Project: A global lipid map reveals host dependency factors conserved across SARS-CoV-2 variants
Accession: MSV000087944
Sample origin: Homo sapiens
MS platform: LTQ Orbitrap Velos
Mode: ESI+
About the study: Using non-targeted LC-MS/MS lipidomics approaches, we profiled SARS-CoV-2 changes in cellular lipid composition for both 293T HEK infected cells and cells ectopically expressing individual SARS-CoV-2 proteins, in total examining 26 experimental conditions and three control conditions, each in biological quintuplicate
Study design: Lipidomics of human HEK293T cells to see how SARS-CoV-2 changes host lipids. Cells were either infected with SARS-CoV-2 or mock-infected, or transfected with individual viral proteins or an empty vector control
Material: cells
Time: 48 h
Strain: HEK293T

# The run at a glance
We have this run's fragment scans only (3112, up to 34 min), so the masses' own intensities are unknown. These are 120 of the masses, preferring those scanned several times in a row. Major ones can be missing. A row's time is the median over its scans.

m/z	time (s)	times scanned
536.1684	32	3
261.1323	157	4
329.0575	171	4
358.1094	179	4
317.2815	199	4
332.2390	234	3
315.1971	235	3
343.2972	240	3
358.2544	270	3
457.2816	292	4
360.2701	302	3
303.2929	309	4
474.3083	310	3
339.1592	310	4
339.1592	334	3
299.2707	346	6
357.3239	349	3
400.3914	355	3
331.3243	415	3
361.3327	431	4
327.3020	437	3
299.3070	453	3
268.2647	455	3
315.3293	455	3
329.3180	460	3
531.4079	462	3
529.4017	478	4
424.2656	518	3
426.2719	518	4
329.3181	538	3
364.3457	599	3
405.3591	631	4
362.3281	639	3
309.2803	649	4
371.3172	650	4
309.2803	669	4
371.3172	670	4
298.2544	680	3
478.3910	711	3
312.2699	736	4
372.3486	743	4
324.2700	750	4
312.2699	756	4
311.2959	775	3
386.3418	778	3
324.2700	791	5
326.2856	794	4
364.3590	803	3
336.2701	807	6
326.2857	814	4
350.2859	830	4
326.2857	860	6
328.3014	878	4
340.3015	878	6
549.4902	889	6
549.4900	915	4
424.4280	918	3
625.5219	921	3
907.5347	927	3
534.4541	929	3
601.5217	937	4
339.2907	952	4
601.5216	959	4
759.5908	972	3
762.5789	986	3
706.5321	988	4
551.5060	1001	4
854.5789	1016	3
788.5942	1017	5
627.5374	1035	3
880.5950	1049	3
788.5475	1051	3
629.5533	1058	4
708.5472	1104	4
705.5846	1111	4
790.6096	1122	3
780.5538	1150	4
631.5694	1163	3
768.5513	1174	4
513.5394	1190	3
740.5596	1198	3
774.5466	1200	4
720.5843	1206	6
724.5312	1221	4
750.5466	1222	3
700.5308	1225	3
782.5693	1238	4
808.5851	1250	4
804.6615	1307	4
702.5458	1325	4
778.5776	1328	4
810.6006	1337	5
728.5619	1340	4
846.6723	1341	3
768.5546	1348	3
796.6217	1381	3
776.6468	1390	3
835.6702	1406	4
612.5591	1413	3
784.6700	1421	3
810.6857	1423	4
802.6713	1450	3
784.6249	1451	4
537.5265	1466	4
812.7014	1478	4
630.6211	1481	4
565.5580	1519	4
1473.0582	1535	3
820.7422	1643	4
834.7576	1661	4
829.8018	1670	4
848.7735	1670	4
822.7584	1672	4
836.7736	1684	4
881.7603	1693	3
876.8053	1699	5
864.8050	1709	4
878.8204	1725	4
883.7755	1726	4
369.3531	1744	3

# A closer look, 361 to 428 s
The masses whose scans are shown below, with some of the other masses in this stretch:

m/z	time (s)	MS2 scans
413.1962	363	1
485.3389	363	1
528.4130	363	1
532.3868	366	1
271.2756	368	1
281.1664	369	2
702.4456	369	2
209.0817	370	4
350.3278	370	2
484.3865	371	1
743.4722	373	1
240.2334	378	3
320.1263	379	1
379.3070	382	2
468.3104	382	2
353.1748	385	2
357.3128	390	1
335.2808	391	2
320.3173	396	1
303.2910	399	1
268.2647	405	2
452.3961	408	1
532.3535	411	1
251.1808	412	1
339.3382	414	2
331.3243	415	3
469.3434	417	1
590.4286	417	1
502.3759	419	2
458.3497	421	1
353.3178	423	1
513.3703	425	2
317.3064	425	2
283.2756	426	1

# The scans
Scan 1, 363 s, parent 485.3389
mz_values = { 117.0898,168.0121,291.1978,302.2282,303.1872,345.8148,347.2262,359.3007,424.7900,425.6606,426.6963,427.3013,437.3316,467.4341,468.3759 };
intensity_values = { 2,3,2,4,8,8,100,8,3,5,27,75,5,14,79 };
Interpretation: Best ion formula, uncertain: C29H45N2O4+. This scan alone may not settle the call. Much of the strong signal is not assigned to this ion.

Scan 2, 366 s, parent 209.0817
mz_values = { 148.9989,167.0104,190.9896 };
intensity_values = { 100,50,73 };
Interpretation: Best ion formula, uncertain: C11H13O4+. This scan alone may not settle the call. Much of the strong signal is not assigned to this ion.

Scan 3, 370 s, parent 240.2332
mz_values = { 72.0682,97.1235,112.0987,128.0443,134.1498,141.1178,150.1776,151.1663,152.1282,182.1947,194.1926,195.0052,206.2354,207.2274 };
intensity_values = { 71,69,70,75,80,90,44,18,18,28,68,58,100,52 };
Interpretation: Best ion formula, uncertain: C15H30NO+. This scan alone may not settle the call. Much of the strong signal is not assigned to this ion.

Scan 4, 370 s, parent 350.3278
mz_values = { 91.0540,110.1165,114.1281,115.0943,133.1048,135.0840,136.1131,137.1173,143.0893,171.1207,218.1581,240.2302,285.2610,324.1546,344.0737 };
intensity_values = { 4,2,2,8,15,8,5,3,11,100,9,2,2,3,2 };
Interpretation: Best ion formula, uncertain: C19H44NO4+. This spectrum alone may not be enough to confirm it. Much of the strong signal is not assigned to this ion.

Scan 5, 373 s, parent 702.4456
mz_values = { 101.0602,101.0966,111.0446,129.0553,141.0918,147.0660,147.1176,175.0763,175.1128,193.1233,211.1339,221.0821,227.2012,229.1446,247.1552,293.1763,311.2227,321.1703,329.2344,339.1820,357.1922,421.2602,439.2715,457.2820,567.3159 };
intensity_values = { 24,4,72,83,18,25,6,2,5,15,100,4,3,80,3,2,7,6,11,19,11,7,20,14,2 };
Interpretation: Ion C36H64NO12+, likely [M+NH4]+ of C36H60O12; structure open. (p = 0.77).
Assigned peaks:
- 101.0602: C5H9O2+
- 101.0966: C6H13O+
- 111.0446: C6H7O2+
- 129.0553: C6H9O3+
- 141.0918: C8H13O2+
- 147.0660: C6H11O4+
- 147.1176: C11H15+
- 175.1128: C12H15O+
- 193.1233: C12H17O2+
- 211.1339: C12H19O3+
- 221.0821: C12H13O4+
- 229.1446: C12H21O4+
- 311.2227: C18H31O4+
- 321.1703: C18H25O5+
- 329.2344: C18H33O5+
- 339.1820: C18H27O6+
- 357.1922: C18H29O7+
- 421.2602: C24H37O6+
- 439.2715: C24H39O7+
- 457.2820: C24H41O8+

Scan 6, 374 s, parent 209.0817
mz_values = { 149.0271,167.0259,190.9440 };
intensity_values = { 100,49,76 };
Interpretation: Best ion formula, uncertain: C11H13O4+. Much of the strong signal is not assigned to this ion.

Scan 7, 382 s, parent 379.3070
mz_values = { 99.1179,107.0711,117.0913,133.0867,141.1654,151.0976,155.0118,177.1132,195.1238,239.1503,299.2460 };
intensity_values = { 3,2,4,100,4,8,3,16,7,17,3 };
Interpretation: [M+H]+ of C20H42O6; a weak lead is 2-[2-[2-[2-(2-decoxyethoxy)ethoxy]ethoxy]ethoxy]ethanol, CCCCCCCCCCOCCOCCOCCOCCOCCO or something close to it. (p = 0.59). Class: Organooxygen compounds.
Assigned peaks:
- 117.0913: C6H13O2+
- 133.0867: C6H13O3+
- 151.0976: C6H15O4+
- 177.1132: C8H17O4+
- 195.1238: C8H19O5+
- 239.1503: C10H23O6+

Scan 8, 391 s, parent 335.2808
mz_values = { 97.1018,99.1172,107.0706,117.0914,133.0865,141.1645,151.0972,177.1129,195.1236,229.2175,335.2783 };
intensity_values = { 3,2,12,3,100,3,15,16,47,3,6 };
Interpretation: [M+H]+ of C18H38O5; a weak lead is 2-[2-[2-(2-decoxyethoxy)ethoxy]ethoxy]ethanol, CCCCCCCCCCOCCOCCOCCOCCO or something close to it. (p = 0.63). Class: Organooxygen compounds.
Assigned peaks:
- 107.0706: C4H11O3+
- 151.0972: C6H15O4+
- 195.1236: C8H19O5+
- 335.2783: precursor

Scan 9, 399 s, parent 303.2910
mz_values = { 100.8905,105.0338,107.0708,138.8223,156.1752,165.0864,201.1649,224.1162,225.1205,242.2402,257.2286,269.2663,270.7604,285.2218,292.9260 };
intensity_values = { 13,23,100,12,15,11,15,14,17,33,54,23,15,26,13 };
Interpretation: Best ion formula, uncertain: C18H39O3+. This spectrum alone may not be enough to confirm it.

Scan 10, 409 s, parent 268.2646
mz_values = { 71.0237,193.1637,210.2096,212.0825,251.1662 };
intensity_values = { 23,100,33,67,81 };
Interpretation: Best ion formula, uncertain: C17H34NO+. Much of the strong signal is not assigned to this ion.

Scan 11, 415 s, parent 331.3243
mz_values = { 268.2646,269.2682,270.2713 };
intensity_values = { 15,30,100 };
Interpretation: Best ion formula, uncertain: C19H41N2O2+. What was isolated is the M+2 isotope of that ion.

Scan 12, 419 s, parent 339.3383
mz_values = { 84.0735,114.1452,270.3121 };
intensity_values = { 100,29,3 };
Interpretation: Best ion formula, uncertain: C21H43N2O+. This scan alone may not settle the call. Much of the strong signal is not assigned to this ion.

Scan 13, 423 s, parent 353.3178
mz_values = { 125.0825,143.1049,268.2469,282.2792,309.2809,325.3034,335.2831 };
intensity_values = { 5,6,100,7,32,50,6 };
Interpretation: The ion is C21H41N2O2+. This scan alone may not settle the call. Much of the strong signal is not assigned to this ion.

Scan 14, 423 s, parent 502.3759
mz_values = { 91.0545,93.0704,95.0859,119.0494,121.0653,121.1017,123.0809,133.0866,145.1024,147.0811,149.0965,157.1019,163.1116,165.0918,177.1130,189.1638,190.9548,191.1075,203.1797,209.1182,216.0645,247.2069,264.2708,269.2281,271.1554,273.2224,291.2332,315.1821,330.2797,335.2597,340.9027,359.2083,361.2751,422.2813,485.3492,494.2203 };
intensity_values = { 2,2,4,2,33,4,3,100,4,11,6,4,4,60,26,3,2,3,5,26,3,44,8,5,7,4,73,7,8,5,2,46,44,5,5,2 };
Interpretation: [M+NH4]+ of C27H48O7; a weak lead is CCCCCCCCCc1ccc(OCCOCCOCCOCCOCCOCCO)cc1 or something close to it. (p = 0.51).
Assigned peaks:
- 121.0653: C8H9O+
- 121.1017: C9H13+
- 147.0811: C10H11O+
- 149.0965: C10H13O+
- 163.1116: C11H15O+
- 165.0918: C10H13O2+
- 203.1797: C15H23+
- 209.1182: C12H17O3+
- 247.2069: C17H27O+
- 264.2708: C18H34N+
- 269.2281: C20H29+
- 271.1554: C14H23O5+
- 315.1821: C16H27O6+
- 359.2083: C18H31O7+
- 485.3492: C27H49O7+ (NH3 lost)
Possible structures for C27H48O7 [M+NH4]+ (probability):
- CCCCCCCCCc1ccc(OCCOCCOCCOCCOCCOCCO)cc1 21%
- CCCCCCC(C)(C)c1ccc(OCCOCCOCCOCCOCCOCCO)cc1 9%
- not listed 70%

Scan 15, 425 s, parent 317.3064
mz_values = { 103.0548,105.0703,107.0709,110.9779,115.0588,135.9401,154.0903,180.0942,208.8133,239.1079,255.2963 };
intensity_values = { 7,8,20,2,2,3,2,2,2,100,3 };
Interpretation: Best ion formula, uncertain: C19H41O3+. This scan alone may not settle the call.

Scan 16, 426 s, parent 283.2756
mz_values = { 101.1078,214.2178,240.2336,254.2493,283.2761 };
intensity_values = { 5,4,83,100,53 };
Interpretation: Ion C17H35N2O+, likely [M+H]+ of C17H34N2O; structure open. (p = 0.88).
Assigned peaks:
- 101.1078: C5H13N2+
- 214.2178: C13H28NO+ (C4H7N lost)
- 240.2336: C15H30NO+ (C2H5N lost)
- 254.2493: C16H32NO+ (CH3N lost)
- 283.2761: precursor
Possible structures for C17H34N2O [M+H]+ (probability):
- 1-(1,4-diazepan-1-yl)dodecan-1-one, CCCCCCCCCCCC(=O)N1CCCNCC1 10%
- N-methyl-N-pyrrolidin-3-yldodecanamide, CCCCCCCCCCCC(=O)N(C)C1CCNC1 4%
- not listed 86%

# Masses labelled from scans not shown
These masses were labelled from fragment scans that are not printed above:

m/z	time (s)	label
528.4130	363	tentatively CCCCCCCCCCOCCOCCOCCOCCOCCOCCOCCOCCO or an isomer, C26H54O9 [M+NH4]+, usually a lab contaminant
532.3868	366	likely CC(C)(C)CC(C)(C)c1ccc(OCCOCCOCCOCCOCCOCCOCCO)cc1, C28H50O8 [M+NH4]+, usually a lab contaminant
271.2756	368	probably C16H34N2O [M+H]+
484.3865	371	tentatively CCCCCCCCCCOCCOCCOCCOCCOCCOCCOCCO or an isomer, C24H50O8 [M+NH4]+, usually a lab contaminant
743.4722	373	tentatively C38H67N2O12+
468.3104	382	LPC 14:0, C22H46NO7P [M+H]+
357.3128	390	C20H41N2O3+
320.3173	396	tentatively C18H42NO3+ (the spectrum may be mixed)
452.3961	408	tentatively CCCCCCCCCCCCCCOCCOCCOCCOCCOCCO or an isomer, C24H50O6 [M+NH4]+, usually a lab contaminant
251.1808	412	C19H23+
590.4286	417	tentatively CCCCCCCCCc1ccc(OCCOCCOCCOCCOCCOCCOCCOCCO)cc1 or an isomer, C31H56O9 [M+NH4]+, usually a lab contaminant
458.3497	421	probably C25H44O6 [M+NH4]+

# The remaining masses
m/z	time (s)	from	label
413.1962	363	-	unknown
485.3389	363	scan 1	tentatively C29H45N2O4+ (the spectrum may be mixed)
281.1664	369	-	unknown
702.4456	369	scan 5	probably C36H60O12 [M+NH4]+
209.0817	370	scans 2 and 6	tentatively C11H13O4+ (the spectrum may be mixed)
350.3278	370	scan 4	tentatively C19H44NO4+ (the spectrum may be mixed)
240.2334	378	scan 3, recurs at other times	tentatively C15H30NO+ (the spectrum may be mixed) (perhaps background, or a peak's tail)
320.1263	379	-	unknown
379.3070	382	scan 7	tentatively 2-[2-[2-[2-(2-decoxyethoxy)ethoxy]ethoxy]ethoxy]ethanol or an isomer, C20H42O6 [M+H]+, usually a lab contaminant
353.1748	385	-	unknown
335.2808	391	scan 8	tentatively 2-[2-[2-(2-decoxyethoxy)ethoxy]ethoxy]ethanol or an isomer, C18H38O5 [M+H]+, usually a lab contaminant
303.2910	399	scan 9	tentatively C18H39O3+
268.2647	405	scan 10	tentatively C17H34NO+ (the spectrum may be mixed)
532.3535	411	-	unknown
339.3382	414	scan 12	tentatively C21H43N2O+ (the spectrum may be mixed)
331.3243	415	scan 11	perhaps an isotope peak of C19H41N2O2+
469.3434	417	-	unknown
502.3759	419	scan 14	tentatively CCCCCCCCCc1ccc(OCCOCCOCCOCCOCCOCCO)cc1 or an isomer, C27H48O7 [M+NH4]+, usually a lab contaminant
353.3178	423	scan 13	probably C21H41N2O2+ (the spectrum may be mixed)
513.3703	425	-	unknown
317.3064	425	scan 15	tentatively C19H41O3+
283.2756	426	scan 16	probably C17H34N2O [M+H]+